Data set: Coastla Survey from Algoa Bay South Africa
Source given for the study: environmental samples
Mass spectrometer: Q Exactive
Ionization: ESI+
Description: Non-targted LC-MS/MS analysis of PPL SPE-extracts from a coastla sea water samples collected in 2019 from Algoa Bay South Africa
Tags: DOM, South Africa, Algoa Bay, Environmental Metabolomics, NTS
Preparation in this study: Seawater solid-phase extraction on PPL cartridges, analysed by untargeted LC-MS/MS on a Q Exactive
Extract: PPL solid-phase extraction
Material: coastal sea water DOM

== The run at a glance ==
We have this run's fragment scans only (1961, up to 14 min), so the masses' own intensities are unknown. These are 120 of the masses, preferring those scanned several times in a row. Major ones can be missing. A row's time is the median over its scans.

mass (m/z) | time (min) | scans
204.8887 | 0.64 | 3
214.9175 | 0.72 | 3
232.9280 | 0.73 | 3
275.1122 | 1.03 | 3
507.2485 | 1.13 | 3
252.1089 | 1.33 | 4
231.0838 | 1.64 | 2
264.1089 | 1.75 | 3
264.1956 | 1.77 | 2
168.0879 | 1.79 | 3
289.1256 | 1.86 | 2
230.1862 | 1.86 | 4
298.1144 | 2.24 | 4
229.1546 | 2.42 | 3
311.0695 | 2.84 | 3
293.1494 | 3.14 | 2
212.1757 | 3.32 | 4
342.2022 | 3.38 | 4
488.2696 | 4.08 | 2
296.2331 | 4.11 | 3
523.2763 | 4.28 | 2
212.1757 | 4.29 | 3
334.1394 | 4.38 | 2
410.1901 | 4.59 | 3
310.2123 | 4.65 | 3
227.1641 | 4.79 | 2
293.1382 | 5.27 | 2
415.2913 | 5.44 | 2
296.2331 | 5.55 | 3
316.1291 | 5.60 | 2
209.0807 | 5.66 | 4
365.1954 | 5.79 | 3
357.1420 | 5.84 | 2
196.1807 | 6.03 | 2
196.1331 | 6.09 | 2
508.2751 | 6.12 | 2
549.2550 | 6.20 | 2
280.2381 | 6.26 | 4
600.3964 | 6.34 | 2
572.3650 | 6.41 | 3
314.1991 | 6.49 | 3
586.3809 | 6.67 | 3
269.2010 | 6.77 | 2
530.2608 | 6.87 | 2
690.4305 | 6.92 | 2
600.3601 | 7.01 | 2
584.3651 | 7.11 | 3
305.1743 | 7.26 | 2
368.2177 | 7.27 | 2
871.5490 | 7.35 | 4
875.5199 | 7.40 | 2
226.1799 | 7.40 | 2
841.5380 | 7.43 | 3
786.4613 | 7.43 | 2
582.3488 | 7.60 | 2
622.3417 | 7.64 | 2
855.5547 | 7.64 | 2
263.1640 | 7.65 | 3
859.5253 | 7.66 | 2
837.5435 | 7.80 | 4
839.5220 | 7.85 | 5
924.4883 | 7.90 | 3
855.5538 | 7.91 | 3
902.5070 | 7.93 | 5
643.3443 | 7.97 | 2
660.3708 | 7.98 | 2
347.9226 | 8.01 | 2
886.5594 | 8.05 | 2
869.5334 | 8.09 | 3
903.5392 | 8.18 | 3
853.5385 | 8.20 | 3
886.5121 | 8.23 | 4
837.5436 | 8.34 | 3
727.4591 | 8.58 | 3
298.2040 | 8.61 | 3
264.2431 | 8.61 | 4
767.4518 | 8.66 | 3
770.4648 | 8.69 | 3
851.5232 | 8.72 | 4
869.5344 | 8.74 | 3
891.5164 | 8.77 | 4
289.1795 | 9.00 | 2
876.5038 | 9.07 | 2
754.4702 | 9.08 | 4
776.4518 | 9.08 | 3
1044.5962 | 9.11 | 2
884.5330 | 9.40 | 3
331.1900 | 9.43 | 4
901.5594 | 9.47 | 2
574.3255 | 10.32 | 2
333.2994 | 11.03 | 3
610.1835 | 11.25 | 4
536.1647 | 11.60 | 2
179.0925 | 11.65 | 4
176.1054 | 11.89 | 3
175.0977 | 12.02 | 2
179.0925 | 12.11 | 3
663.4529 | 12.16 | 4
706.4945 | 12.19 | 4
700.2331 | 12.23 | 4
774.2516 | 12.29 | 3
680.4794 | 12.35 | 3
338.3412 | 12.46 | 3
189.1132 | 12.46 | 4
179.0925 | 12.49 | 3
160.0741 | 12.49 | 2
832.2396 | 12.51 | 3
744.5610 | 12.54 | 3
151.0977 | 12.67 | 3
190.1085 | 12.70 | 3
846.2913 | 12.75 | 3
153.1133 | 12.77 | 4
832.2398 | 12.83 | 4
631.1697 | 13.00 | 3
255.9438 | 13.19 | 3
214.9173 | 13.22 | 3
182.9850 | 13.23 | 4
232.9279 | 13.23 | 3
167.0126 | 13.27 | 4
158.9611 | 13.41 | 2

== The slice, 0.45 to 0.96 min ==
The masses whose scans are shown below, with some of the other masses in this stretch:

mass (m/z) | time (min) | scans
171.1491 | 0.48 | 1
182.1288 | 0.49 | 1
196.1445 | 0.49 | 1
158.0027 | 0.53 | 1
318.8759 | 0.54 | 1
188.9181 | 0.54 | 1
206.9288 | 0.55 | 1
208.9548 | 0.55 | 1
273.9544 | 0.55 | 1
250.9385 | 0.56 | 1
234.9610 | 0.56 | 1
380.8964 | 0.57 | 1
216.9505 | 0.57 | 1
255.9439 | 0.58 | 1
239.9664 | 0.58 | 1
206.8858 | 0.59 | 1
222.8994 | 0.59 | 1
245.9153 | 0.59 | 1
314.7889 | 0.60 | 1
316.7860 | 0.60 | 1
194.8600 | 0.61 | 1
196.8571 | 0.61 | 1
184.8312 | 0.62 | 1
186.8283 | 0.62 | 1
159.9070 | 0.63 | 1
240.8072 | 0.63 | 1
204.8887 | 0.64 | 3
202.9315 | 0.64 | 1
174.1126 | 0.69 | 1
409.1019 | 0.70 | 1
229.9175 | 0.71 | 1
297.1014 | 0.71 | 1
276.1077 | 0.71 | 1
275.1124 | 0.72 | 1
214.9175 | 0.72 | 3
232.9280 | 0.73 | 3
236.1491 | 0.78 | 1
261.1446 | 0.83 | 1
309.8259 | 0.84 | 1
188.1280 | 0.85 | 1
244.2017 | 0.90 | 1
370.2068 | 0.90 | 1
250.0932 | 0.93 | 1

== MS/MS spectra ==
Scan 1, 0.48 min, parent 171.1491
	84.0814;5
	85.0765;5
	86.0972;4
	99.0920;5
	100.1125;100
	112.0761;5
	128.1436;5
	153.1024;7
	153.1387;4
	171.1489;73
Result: Assigned product ions: 112.0761 C6H10NO+, 100.1125 C6H14N+, 99.0920 C5H11N2+, 84.0814 C5H10N+. Ion C9H19N2O+, likely [M+H]+ of C9H18N2O; structure open. Estimated probability 0.93.

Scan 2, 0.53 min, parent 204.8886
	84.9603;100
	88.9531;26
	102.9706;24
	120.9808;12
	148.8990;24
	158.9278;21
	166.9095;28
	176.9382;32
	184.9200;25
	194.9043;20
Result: Reads as inorganic or metal-containing ion. Estimated probability 0.80.

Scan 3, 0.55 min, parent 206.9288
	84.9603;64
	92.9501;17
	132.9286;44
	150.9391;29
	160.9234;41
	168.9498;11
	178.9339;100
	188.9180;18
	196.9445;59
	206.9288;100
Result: Peaks explained: 178.9339 C4H4BrO3+, 160.9234 C4H2BrO2+, 150.9391 C3H4BrO2+, 132.9286 C3H2BrO+. Best ion formula, uncertain: C5H4BrO4+. Estimated probability 0.60.

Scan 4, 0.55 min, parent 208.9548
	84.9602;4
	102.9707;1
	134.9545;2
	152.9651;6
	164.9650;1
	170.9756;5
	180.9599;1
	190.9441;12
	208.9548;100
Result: Reads as inorganic or metal-containing ion. Estimated probability 0.80.

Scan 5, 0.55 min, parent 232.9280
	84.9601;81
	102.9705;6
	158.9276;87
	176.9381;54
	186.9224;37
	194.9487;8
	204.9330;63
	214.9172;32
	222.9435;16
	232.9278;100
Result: Reads as inorganic or metal-containing ion. Estimated probability 0.80.

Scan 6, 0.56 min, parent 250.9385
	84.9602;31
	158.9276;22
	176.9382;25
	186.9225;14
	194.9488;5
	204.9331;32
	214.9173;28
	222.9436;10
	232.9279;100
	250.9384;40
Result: Reads as inorganic or metal-containing ion. Estimated probability 0.80.

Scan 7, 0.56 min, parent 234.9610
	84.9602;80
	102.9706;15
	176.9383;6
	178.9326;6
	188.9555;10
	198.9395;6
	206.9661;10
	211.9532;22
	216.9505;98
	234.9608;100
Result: Reads as inorganic or metal-containing ion. Estimated probability 0.80.

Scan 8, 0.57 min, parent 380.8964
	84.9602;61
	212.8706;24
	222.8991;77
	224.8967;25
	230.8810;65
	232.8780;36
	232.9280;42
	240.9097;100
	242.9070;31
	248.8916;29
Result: Reads as inorganic or metal-containing ion. Estimated probability 0.65.

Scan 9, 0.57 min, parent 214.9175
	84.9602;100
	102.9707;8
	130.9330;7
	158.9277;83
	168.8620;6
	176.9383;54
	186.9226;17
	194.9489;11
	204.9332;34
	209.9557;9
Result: Reads as inorganic or metal-containing ion. Estimated probability 0.80.

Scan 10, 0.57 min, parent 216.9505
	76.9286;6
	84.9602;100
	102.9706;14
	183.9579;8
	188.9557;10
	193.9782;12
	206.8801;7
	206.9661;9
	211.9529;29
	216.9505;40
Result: Reads as inorganic or metal-containing ion. Estimated probability 0.80.

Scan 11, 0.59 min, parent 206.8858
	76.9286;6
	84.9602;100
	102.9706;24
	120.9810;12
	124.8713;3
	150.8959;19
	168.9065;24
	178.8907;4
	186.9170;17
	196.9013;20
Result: Reads as inorganic or metal-containing ion. Estimated probability 0.80.

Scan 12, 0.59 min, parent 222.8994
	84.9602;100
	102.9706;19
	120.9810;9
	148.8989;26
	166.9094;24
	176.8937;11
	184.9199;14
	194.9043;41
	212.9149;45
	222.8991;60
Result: Reads as inorganic or metal-containing ion. Estimated probability 0.80.

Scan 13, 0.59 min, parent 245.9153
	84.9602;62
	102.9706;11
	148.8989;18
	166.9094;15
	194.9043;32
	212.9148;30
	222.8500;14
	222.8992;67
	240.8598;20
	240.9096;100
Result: Reads as inorganic or metal-containing ion. Estimated probability 0.80.

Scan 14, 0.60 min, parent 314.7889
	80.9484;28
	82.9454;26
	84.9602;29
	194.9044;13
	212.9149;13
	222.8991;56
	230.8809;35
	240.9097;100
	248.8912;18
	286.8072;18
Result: Reads as inorganic or metal-containing ion. Estimated probability 0.65.

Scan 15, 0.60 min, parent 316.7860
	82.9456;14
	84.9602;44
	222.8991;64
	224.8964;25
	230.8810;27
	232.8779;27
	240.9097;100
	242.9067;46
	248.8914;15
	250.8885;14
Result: Reads as inorganic or metal-containing ion. Estimated probability 0.65.

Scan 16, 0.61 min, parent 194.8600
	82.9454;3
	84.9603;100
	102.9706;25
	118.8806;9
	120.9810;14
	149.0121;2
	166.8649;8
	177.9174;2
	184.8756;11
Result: Reads as inorganic or metal-containing ion. Estimated probability 0.80.

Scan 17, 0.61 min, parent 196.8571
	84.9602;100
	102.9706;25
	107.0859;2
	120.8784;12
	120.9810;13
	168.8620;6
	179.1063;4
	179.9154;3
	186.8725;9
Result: Reads as inorganic or metal-containing ion. Estimated probability 0.80.

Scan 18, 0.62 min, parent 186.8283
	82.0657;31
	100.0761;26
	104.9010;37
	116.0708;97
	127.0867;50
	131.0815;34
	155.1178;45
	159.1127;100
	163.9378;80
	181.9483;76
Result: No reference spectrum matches. No confident formula.

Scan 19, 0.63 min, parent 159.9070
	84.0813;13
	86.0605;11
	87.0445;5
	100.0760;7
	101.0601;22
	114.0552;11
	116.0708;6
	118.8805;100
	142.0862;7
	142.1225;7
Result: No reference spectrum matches. No confident formula.

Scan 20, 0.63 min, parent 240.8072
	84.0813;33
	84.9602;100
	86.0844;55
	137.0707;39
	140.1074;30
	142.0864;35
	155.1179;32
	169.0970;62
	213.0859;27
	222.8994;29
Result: Reads as inorganic or metal-containing ion. A better scan would help confirm this. Estimated probability 0.78.

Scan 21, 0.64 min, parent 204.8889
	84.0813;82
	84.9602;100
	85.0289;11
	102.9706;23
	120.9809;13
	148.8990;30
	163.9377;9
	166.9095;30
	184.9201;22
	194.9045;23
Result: Reads as inorganic or metal-containing ion. Estimated probability 0.80.

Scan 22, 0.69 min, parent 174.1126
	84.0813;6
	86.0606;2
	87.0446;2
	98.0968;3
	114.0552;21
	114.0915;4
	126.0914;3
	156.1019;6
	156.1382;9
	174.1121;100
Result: Fragments: 156.1019 C8H14NO2+, 114.0552 C5H8NO2+, 84.0813 C5H10N+. Ion C8H16NO3+, likely [M+H]+ of C8H15NO3; structure open. Estimated probability 0.74.

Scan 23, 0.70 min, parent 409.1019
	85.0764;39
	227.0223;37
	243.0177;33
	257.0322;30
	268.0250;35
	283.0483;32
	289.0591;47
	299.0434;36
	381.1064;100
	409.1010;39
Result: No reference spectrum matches. No confident formula. Low-mass fragments fit 85.0764 C4H9N2+.

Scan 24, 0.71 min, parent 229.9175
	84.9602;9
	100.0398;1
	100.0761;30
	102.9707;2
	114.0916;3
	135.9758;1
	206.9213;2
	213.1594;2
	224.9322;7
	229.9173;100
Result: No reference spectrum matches. No confident formula.

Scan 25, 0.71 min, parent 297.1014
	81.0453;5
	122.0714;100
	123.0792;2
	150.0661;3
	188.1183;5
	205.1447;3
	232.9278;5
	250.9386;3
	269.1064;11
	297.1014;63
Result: Ion formula C12H17N4O3S+; adduct and structure open. A better scan would help confirm this. Estimated probability 0.96.

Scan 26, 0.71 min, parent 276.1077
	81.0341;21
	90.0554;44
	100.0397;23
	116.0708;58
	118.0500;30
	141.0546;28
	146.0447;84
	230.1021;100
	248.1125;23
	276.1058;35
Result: Fragments: 230.1021 C10H16NO5+, 146.0447 C5H8NO4+. Ion formula C11H18NO7+; adduct and structure open. Estimated probability 1.00.

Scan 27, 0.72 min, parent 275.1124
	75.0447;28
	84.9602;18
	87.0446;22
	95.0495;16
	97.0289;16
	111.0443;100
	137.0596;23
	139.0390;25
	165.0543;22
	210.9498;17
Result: Fragment formulas: 139.0390 C7H7O3+, 137.0596 C8H9O2+, 111.0443 C6H7O2+, 75.0447 C3H7O2+. Ion C12H19O7+, likely [M+H]+ of C12H18O7; structure open. Estimated probability 0.87.

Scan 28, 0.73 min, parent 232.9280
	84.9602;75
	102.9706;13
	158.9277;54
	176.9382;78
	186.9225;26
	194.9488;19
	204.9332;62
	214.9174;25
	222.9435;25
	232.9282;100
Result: Reads as inorganic or metal-containing ion. Estimated probability 0.80.

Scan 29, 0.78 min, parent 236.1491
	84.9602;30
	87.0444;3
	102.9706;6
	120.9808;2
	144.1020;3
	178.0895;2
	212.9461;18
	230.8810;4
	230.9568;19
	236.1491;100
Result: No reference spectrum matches. No confident formula. Low-mass fragments fit 144.1020 C7H14NO2+, 87.0444 C4H7O2+.

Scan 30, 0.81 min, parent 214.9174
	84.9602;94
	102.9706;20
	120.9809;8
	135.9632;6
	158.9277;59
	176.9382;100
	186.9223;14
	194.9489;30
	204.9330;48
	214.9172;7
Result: Reads as inorganic or metal-containing ion. Estimated probability 0.80.

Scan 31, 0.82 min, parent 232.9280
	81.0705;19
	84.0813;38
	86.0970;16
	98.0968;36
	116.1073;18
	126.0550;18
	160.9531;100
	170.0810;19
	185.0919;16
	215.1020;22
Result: Reads as inorganic or metal-containing ion. A better scan would help confirm this. Estimated probability 0.78.

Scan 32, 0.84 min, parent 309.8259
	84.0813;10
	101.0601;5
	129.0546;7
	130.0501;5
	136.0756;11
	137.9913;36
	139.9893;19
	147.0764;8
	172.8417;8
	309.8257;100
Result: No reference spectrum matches. No confident formula. Low-mass fragments fit 101.0601 C5H9O2+, 84.0813 C5H10N+.

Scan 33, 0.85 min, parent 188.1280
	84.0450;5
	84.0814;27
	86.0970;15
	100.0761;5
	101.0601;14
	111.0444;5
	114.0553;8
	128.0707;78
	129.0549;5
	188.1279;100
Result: Peaks explained: 128.0707 C6H10NO2+, 84.0814 C5H10N+. Ion formula C9H18NO3+; adduct and structure open. Estimated probability 0.99.

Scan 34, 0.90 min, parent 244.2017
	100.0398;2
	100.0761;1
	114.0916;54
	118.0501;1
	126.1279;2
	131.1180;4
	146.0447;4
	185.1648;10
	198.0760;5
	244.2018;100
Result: Ion formula C12H26N3O2+; adduct and structure open. Estimated probability 1.00.

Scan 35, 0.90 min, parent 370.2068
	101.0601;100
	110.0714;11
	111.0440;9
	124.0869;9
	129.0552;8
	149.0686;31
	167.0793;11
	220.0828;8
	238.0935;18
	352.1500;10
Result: Assigned ions: 238.0935 C8H16NO7+, 129.0552 C6H9O3+, 111.0440 C6H7O2+, 101.0601 C5H9O2+. Best ion formula, uncertain: C15H32NO9+. Estimated probability 0.58.

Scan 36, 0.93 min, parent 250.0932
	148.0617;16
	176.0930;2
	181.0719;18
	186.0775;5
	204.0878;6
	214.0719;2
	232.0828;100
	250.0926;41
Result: Assigned product ions: 232.0828 C10H10N5O2+, 204.0878 C9H10N5O+, 181.0719 C7H9N4O2+, 148.0617 C6H6N5+. Ion C10H12N5O3+, likely [M+H]+ of C10H11N5O3; structure open. Estimated probability 0.96.
Structure candidates for C10H11N5O3 [M+H]+, most likely first: O=C(O)C(=CCNc1ncnc2nc[nH]c12)CO (in silico), p=0.08; 8,5'-Cyclo-2'-deoxyadenosine, Nc1ncnc2c1nc1n2C2CC(O)C(O2)C1O, p=0.06; something else, p=0.86

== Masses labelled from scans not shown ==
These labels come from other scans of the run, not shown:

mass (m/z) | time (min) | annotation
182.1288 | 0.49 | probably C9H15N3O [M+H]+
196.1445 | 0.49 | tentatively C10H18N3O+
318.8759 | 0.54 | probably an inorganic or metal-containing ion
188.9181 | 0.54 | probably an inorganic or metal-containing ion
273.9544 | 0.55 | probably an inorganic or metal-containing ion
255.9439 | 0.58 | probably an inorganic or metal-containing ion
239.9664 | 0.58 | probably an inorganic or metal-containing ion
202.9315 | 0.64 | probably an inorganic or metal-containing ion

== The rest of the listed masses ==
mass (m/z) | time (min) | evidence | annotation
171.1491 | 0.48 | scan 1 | probably C9H18N2O [M+H]+
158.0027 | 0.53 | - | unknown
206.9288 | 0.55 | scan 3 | tentatively C5H4BrO4+
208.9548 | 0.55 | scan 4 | probably an inorganic or metal-containing ion
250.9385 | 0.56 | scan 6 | probably an inorganic or metal-containing ion
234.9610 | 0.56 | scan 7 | probably an inorganic or metal-containing ion
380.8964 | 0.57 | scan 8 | probably an inorganic or metal-containing ion
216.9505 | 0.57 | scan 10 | probably an inorganic or metal-containing ion
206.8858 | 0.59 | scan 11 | probably an inorganic or metal-containing ion
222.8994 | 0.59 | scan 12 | probably an inorganic or metal-containing ion
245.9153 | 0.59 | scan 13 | probably an inorganic or metal-containing ion
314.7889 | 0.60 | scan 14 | probably an inorganic or metal-containing ion
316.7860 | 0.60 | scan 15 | probably an inorganic or metal-containing ion
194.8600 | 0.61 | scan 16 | probably an inorganic or metal-containing ion
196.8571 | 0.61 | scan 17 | probably an inorganic or metal-containing ion
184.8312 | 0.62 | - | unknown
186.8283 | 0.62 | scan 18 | unknown
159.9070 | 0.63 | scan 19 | unknown
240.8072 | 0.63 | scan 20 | probably an inorganic or metal-containing ion
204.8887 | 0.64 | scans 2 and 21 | probably an inorganic or metal-containing ion
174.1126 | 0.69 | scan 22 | probably C8H15NO3 [M+H]+
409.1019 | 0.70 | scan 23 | unknown
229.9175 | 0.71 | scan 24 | unknown
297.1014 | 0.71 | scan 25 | probably C12H17N4O3S+
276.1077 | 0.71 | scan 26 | C11H18NO7+
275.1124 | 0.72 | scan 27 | probably C12H18O7 [M+H]+
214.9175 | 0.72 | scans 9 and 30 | probably an inorganic or metal-containing ion
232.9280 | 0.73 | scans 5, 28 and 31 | probably an inorganic or metal-containing ion
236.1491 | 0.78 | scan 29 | unknown
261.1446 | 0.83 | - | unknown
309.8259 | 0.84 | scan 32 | unknown
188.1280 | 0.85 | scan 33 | C9H18NO3+
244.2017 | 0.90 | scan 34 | C12H26N3O2+
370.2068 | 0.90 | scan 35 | tentatively C15H32NO9+
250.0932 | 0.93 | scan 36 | probably C10H11N5O3 [M+H]+